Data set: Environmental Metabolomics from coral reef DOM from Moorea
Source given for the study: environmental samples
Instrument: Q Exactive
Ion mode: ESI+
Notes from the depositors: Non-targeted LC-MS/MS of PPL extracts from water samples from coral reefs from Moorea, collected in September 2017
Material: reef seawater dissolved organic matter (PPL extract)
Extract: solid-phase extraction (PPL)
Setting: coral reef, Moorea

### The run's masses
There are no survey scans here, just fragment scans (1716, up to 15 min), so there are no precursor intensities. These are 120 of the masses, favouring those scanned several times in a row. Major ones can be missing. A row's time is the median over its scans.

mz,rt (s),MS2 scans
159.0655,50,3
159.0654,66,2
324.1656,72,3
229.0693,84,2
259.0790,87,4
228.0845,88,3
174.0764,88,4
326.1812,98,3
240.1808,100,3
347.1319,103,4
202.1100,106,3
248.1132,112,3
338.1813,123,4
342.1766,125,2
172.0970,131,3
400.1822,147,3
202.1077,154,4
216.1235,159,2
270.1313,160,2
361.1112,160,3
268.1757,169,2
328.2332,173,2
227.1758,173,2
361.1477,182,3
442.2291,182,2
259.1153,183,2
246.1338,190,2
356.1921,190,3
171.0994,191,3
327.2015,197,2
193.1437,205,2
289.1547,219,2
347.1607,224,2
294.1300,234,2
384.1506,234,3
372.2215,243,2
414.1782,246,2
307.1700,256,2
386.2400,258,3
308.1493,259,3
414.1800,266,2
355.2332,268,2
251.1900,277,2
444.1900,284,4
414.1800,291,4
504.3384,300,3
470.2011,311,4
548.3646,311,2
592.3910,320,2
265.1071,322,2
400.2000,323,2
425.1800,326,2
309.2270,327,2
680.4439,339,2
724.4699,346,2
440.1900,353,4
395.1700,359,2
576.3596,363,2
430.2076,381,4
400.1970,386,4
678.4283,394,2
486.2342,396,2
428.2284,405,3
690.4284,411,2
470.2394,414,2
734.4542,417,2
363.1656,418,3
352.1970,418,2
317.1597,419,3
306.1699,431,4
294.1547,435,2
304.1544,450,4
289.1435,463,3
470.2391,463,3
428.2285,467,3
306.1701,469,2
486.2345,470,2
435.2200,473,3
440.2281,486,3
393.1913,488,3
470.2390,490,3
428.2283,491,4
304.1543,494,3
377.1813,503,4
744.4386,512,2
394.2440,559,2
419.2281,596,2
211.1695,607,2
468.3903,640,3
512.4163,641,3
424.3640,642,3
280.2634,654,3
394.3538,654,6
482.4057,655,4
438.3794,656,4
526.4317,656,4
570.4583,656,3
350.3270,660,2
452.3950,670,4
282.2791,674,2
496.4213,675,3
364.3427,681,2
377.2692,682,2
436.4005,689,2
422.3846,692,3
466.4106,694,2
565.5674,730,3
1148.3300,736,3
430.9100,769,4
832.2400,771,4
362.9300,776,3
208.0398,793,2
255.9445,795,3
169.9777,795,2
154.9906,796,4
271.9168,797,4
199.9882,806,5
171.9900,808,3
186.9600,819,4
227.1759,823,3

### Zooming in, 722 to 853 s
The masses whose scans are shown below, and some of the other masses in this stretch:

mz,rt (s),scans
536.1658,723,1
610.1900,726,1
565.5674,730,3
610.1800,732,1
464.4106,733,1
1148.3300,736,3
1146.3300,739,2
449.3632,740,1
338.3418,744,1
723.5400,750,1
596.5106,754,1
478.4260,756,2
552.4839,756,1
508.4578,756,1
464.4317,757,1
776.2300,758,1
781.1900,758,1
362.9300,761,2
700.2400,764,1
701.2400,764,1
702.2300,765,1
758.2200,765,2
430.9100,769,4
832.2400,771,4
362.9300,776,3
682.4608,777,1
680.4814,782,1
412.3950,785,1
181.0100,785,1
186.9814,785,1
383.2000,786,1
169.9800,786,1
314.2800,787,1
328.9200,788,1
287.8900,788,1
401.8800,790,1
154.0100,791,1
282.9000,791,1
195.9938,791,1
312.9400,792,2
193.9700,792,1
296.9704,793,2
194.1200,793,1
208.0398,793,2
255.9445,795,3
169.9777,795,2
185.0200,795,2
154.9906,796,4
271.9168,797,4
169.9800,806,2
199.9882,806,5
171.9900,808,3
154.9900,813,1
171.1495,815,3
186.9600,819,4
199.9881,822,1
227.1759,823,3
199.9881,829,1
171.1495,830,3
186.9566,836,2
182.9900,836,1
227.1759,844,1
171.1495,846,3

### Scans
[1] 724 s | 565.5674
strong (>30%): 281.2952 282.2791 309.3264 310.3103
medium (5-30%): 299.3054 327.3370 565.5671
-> [M+H]+ of C36H72N2O2; probably N-[2-(hexadecanoylamino)ethyl]octadecanamide, CCCCCCCCCCCCCCCCCC(=O)NCCNC(=O)CCCCCCCCCCCCCCC or a near isomer.
Fragment ions:
- 565.5671 = C36H73N2O2+ precursor
- 327.3370 = C20H43N2O+
- 310.3103 = C20H40NO+
- 309.3264 = C20H41N2+
- 299.3054 = C18H39N2O+
- 282.2791 = C18H36NO+
- 281.2952 = C18H37N2+

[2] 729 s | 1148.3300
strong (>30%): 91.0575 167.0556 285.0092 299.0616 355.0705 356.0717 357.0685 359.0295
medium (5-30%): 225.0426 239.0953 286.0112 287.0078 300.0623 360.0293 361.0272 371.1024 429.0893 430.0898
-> Reads as siloxane background ion.

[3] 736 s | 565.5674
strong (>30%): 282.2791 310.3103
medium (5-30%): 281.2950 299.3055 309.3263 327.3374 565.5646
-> [M+H]+ of C36H72N2O2; probably N-[2-(hexadecanoylamino)ethyl]octadecanamide, CCCCCCCCCCCCCCCCCC(=O)NCCNC(=O)CCCCCCCCCCCCCCC or a near isomer.
Fragment ions:
- 565.5646 = C36H73N2O2+ precursor
- 327.3374 = C20H43N2O+
- 310.3103 = C20H40NO+
- 309.3263 = C20H41N2+
- 299.3055 = C18H39N2O+
- 282.2791 = C18H36NO+
- 281.2950 = C18H37N2+

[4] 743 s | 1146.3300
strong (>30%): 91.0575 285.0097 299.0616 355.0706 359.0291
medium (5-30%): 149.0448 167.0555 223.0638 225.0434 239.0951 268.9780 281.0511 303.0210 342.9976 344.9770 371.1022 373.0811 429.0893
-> Reads as siloxane background ion.

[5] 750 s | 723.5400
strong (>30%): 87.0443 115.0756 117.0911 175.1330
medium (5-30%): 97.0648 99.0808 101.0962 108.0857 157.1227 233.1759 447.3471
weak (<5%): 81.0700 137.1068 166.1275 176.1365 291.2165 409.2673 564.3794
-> Fragments with one fitting formula: 157.1227 C9H17O2+, 117.0911 C6H13O2+, 115.0756 C6H11O2+, 101.0962 C6H13O+, 99.0808 C6H11O+, 97.0648 C6H9O+, 87.0443 C4H7O2+. Formula: undetermined. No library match.

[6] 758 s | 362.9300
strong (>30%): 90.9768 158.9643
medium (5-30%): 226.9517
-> Reads as salt cluster ion.

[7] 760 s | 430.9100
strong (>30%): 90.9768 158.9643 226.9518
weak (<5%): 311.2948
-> Reads as salt cluster ion.

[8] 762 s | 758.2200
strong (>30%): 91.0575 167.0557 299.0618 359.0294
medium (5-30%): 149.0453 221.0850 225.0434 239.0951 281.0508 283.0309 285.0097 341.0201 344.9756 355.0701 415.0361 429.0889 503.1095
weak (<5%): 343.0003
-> Reads as siloxane background ion.

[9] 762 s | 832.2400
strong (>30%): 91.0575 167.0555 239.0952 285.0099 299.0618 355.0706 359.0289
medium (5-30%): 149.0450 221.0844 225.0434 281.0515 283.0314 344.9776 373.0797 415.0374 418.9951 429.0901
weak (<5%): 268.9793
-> Reads as siloxane background ion.

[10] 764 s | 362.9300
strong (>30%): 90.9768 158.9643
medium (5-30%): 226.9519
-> Reads as salt cluster ion.

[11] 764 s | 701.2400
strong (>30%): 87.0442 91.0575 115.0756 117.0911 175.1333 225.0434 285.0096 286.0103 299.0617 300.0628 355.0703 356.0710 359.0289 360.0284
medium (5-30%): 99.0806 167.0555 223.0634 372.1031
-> Reads as siloxane background ion.

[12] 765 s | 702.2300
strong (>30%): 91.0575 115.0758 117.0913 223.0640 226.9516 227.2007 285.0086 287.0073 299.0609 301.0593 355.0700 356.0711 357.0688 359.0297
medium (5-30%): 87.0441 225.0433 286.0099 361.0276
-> Fragments with one fitting formula: 117.0913 C6H13O2+, 115.0758 C6H11O2+, 87.0441 C4H7O2+. Formula: undetermined. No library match.

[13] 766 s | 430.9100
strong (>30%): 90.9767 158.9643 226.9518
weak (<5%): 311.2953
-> Reads as salt cluster ion.

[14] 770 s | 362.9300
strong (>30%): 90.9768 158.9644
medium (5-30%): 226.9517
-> Reads as salt cluster ion.

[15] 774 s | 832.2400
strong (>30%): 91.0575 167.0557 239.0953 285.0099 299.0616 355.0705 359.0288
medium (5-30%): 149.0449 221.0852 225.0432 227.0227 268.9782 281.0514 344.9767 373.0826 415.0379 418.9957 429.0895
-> Reads as siloxane background ion.

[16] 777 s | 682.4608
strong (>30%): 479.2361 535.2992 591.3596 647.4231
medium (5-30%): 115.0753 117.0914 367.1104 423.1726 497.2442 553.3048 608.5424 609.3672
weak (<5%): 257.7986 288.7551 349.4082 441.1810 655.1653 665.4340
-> Precursor loses H2O + NH3 to 647.4231. Fragments with one fitting formula: 117.0914 C6H13O2+, 115.0753 C6H11O2+. Formula: undetermined. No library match.

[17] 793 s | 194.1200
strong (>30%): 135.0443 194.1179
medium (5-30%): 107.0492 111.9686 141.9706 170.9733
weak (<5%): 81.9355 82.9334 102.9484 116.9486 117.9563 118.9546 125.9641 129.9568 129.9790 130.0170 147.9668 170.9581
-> Ion formula C11H16NO2+; adduct and structure open.
Fragment ions:
- 194.1179 = C11H16NO2+ precursor
- 135.0443 = C8H7O2+ loss of C3H9N
- 107.0492 = C7H7O+ loss of C4H9NO

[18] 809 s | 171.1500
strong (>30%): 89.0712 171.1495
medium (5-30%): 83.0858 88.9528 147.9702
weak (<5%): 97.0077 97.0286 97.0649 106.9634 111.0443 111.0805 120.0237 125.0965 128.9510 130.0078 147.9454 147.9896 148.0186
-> Ion C9H19N2O+, likely [M+H]+ of C9H18N2O; structure open.
Fragment ions:
- 171.1495 = C9H19N2O+ precursor
- 97.0649 = C6H9O+ loss of C3H10N2
- 89.0712 = C3H9N2O+ loss of C6H10
- 83.0858 = C6H11+ loss of C3H8N2O

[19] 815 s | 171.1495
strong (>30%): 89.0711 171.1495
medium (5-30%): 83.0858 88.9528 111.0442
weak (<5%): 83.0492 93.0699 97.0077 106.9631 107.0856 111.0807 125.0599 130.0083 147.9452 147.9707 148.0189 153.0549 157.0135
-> Ion C9H19N2O+, likely [M+H]+ of C9H18N2O; structure open.
Fragment ions:
- 171.1495 = C9H19N2O+ precursor
- 89.0711 = C3H9N2O+ loss of C6H10
- 83.0858 = C6H11+ loss of C3H8N2O

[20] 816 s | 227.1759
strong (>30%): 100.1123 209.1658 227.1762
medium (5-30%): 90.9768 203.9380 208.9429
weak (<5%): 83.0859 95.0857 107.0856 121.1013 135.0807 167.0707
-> Ion formula C12H23N2O2+; adduct and structure open.
Fragment ions:
- 227.1762 = C12H23N2O2+ precursor
- 209.1658 = C12H21N2O+ loss of H2O
- 121.1013 = C9H13+
- 100.1123 = C6H14N+
- 83.0859 = C6H11+

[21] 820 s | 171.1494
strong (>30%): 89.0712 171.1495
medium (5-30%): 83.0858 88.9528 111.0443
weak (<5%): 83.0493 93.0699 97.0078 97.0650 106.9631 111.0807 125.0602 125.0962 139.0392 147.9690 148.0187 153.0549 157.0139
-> Ion C9H19N2O+, likely [M+H]+ of C9H18N2O; structure open.
Fragment ions:
- 171.1495 = C9H19N2O+ precursor
- 111.0807 = C7H11O+ loss of C2H8N2
- 97.0650 = C6H9O+ loss of C3H10N2
- 89.0712 = C3H9N2O+ loss of C6H10
- 83.0858 = C6H11+ loss of C3H8N2O

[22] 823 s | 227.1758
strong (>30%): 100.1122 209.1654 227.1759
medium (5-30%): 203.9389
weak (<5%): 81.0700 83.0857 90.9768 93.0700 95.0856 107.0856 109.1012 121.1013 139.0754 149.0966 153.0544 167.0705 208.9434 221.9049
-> Ion formula C12H23N2O2+; adduct and structure open.
Fragment ions:
- 227.1759 = C12H23N2O2+ precursor
- 209.1654 = C12H21N2O+ loss of H2O
- 100.1122 = C6H14N+
- 83.0857 = C6H11+

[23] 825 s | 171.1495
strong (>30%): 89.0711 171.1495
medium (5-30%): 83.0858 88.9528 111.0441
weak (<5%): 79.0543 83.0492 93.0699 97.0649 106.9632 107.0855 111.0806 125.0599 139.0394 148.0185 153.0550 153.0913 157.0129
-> Ion C9H19N2O+, likely [M+H]+ of C9H18N2O; structure open.
Fragment ions:
- 171.1495 = C9H19N2O+ precursor
- 111.0806 = C7H11O+ loss of C2H8N2
- 97.0649 = C6H9O+ loss of C3H10N2
- 93.0699 = C7H9+
- 89.0711 = C3H9N2O+ loss of C6H10
- 83.0858 = C6H11+ loss of C3H8N2O
- 83.0492 = C5H7O+ loss of C4H12N2

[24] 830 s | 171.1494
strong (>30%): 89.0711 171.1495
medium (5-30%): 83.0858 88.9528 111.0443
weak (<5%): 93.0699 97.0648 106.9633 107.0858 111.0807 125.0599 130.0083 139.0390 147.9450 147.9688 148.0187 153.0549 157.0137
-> Ion C9H19N2O+, likely [M+H]+ of C9H18N2O; structure open.
Fragment ions:
- 171.1495 = C9H19N2O+ precursor
- 111.0807 = C7H11O+ loss of C2H8N2
- 107.0858 = C8H11+
- 97.0648 = C6H9O+ loss of C3H10N2
- 93.0699 = C7H9+
- 89.0711 = C3H9N2O+ loss of C6H10
- 83.0858 = C6H11+ loss of C3H8N2O

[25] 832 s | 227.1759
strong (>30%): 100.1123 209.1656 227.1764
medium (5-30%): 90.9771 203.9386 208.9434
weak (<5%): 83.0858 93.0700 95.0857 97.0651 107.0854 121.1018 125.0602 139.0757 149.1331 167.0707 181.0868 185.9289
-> Ion formula C12H23N2O2+; adduct and structure open.
Fragment ions:
- 227.1764 = C12H23N2O2+ precursor
- 209.1656 = C12H21N2O+ loss of H2O
- 121.1018 = C9H13+
- 107.0854 = C8H11+
- 100.1123 = C6H14N+
- 93.0700 = C7H9+
- 83.0858 = C6H11+

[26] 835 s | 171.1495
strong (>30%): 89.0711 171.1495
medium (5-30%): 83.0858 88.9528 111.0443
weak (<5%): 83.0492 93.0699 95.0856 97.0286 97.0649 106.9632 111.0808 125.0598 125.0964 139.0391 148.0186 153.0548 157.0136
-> Ion C9H19N2O+, likely [M+H]+ of C9H18N2O; structure open.
Fragment ions:
- 171.1495 = C9H19N2O+ precursor
- 111.0808 = C7H11O+ loss of C2H8N2
- 97.0649 = C6H9O+ loss of C3H10N2
- 89.0711 = C3H9N2O+ loss of C6H10
- 83.0858 = C6H11+ loss of C3H8N2O

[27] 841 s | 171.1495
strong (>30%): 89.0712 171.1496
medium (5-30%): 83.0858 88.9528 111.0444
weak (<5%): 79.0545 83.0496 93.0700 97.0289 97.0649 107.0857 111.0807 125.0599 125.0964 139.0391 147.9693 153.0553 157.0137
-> Ion C9H19N2O+, likely [M+H]+ of C9H18N2O; structure open.
Fragment ions:
- 171.1496 = C9H19N2O+ precursor
- 111.0807 = C7H11O+ loss of C2H8N2
- 89.0712 = C3H9N2O+ loss of C6H10
- 83.0858 = C6H11+ loss of C3H8N2O
- 83.0496 = C5H7O+ loss of C4H12N2

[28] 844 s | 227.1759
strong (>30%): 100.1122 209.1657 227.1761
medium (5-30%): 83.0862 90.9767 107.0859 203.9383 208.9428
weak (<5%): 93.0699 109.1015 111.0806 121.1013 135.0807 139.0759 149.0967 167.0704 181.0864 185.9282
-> Ion formula C12H23N2O2+; adduct and structure open.
Fragment ions:
- 227.1761 = C12H23N2O2+ precursor
- 209.1657 = C12H21N2O+ loss of H2O
- 139.0759 = C8H11O2+ loss of C4H12N2
- 107.0859 = C8H11+
- 100.1122 = C6H14N+
- 83.0862 = C6H11+

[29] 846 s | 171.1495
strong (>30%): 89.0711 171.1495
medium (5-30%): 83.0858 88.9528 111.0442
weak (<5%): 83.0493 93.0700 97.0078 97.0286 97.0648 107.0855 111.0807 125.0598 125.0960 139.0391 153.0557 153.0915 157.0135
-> Ion C9H19N2O+, likely [M+H]+ of C9H18N2O; structure open.
Fragment ions:
- 171.1495 = C9H19N2O+ precursor
- 125.0960 = C8H13O+ loss of CH6N2
- 111.0807 = C7H11O+ loss of C2H8N2
- 97.0648 = C6H9O+ loss of C3H10N2
- 93.0700 = C7H9+
- 89.0711 = C3H9N2O+ loss of C6H10
- 83.0858 = C6H11+ loss of C3H8N2O

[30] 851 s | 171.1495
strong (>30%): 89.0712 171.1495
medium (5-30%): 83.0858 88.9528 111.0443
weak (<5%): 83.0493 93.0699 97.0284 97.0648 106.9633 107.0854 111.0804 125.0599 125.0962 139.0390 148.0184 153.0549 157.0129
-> Ion C9H19N2O+, likely [M+H]+ of C9H18N2O; structure open.
Fragment ions:
- 171.1495 = C9H19N2O+ precursor
- 125.0962 = C8H13O+ loss of CH6N2
- 111.0804 = C7H11O+ loss of C2H8N2
- 107.0854 = C8H11+
- 97.0648 = C6H9O+ loss of C3H10N2
- 93.0699 = C7H9+
- 89.0712 = C3H9N2O+ loss of C6H10
- 83.0858 = C6H11+ loss of C3H8N2O

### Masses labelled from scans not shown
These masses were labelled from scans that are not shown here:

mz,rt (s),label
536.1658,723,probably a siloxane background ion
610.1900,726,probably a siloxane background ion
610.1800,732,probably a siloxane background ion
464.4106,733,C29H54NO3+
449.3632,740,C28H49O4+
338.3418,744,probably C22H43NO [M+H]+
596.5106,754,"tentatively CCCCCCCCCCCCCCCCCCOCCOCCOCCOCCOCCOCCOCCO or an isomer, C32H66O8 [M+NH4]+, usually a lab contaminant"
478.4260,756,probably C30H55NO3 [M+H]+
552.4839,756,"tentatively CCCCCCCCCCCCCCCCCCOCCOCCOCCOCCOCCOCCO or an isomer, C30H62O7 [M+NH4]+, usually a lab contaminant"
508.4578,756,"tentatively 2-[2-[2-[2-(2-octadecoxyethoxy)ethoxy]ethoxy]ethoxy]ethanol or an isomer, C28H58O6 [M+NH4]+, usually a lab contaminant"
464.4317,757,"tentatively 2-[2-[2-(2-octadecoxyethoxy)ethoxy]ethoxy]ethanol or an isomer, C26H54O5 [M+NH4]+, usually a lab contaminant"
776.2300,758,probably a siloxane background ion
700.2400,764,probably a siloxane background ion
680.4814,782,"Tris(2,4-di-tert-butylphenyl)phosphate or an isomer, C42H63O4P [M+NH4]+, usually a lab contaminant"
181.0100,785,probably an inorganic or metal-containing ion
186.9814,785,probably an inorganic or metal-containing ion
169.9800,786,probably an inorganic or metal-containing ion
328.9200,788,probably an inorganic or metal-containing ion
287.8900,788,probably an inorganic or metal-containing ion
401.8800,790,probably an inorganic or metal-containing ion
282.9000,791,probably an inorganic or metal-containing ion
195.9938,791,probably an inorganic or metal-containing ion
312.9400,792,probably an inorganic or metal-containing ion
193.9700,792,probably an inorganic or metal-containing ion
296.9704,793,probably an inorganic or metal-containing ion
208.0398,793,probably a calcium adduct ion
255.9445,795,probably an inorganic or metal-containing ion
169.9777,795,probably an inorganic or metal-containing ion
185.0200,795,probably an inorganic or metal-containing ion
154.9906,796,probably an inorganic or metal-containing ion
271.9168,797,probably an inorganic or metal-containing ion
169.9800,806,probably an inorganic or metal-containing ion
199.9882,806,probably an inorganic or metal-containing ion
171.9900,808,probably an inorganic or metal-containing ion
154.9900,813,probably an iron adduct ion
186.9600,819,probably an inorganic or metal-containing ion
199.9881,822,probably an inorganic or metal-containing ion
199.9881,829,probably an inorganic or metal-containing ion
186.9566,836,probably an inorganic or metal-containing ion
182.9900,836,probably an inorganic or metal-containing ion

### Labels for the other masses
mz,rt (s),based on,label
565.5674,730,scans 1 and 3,"likely N-[2-(hexadecanoylamino)ethyl]octadecanamide or an isomer, C36H72N2O2 [M+H]+, usually a lab contaminant"
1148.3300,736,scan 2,probably a siloxane background ion
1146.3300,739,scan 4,probably a siloxane background ion
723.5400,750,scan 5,unassigned
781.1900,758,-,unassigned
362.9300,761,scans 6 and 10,probably a salt cluster ion
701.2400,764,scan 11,probably a siloxane background ion
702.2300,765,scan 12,unassigned
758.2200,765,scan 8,probably a siloxane background ion
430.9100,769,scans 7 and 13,probably a salt cluster ion
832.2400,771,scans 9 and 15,probably a siloxane background ion
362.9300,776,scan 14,probably a salt cluster ion
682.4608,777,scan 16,unassigned
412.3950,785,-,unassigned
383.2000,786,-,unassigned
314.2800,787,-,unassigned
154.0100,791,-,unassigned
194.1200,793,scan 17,C11H16NO2+
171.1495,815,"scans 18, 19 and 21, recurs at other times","probably C9H18N2O [M+H]+ (perhaps background, or a peak's tail)"
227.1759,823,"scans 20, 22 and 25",C12H23N2O2+
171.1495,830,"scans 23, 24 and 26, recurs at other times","probably C9H18N2O [M+H]+ (perhaps background, or a peak's tail)"
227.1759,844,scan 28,C12H23N2O2+
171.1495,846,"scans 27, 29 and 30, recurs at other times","probably C9H18N2O [M+H]+ (perhaps background, or a peak's tail)"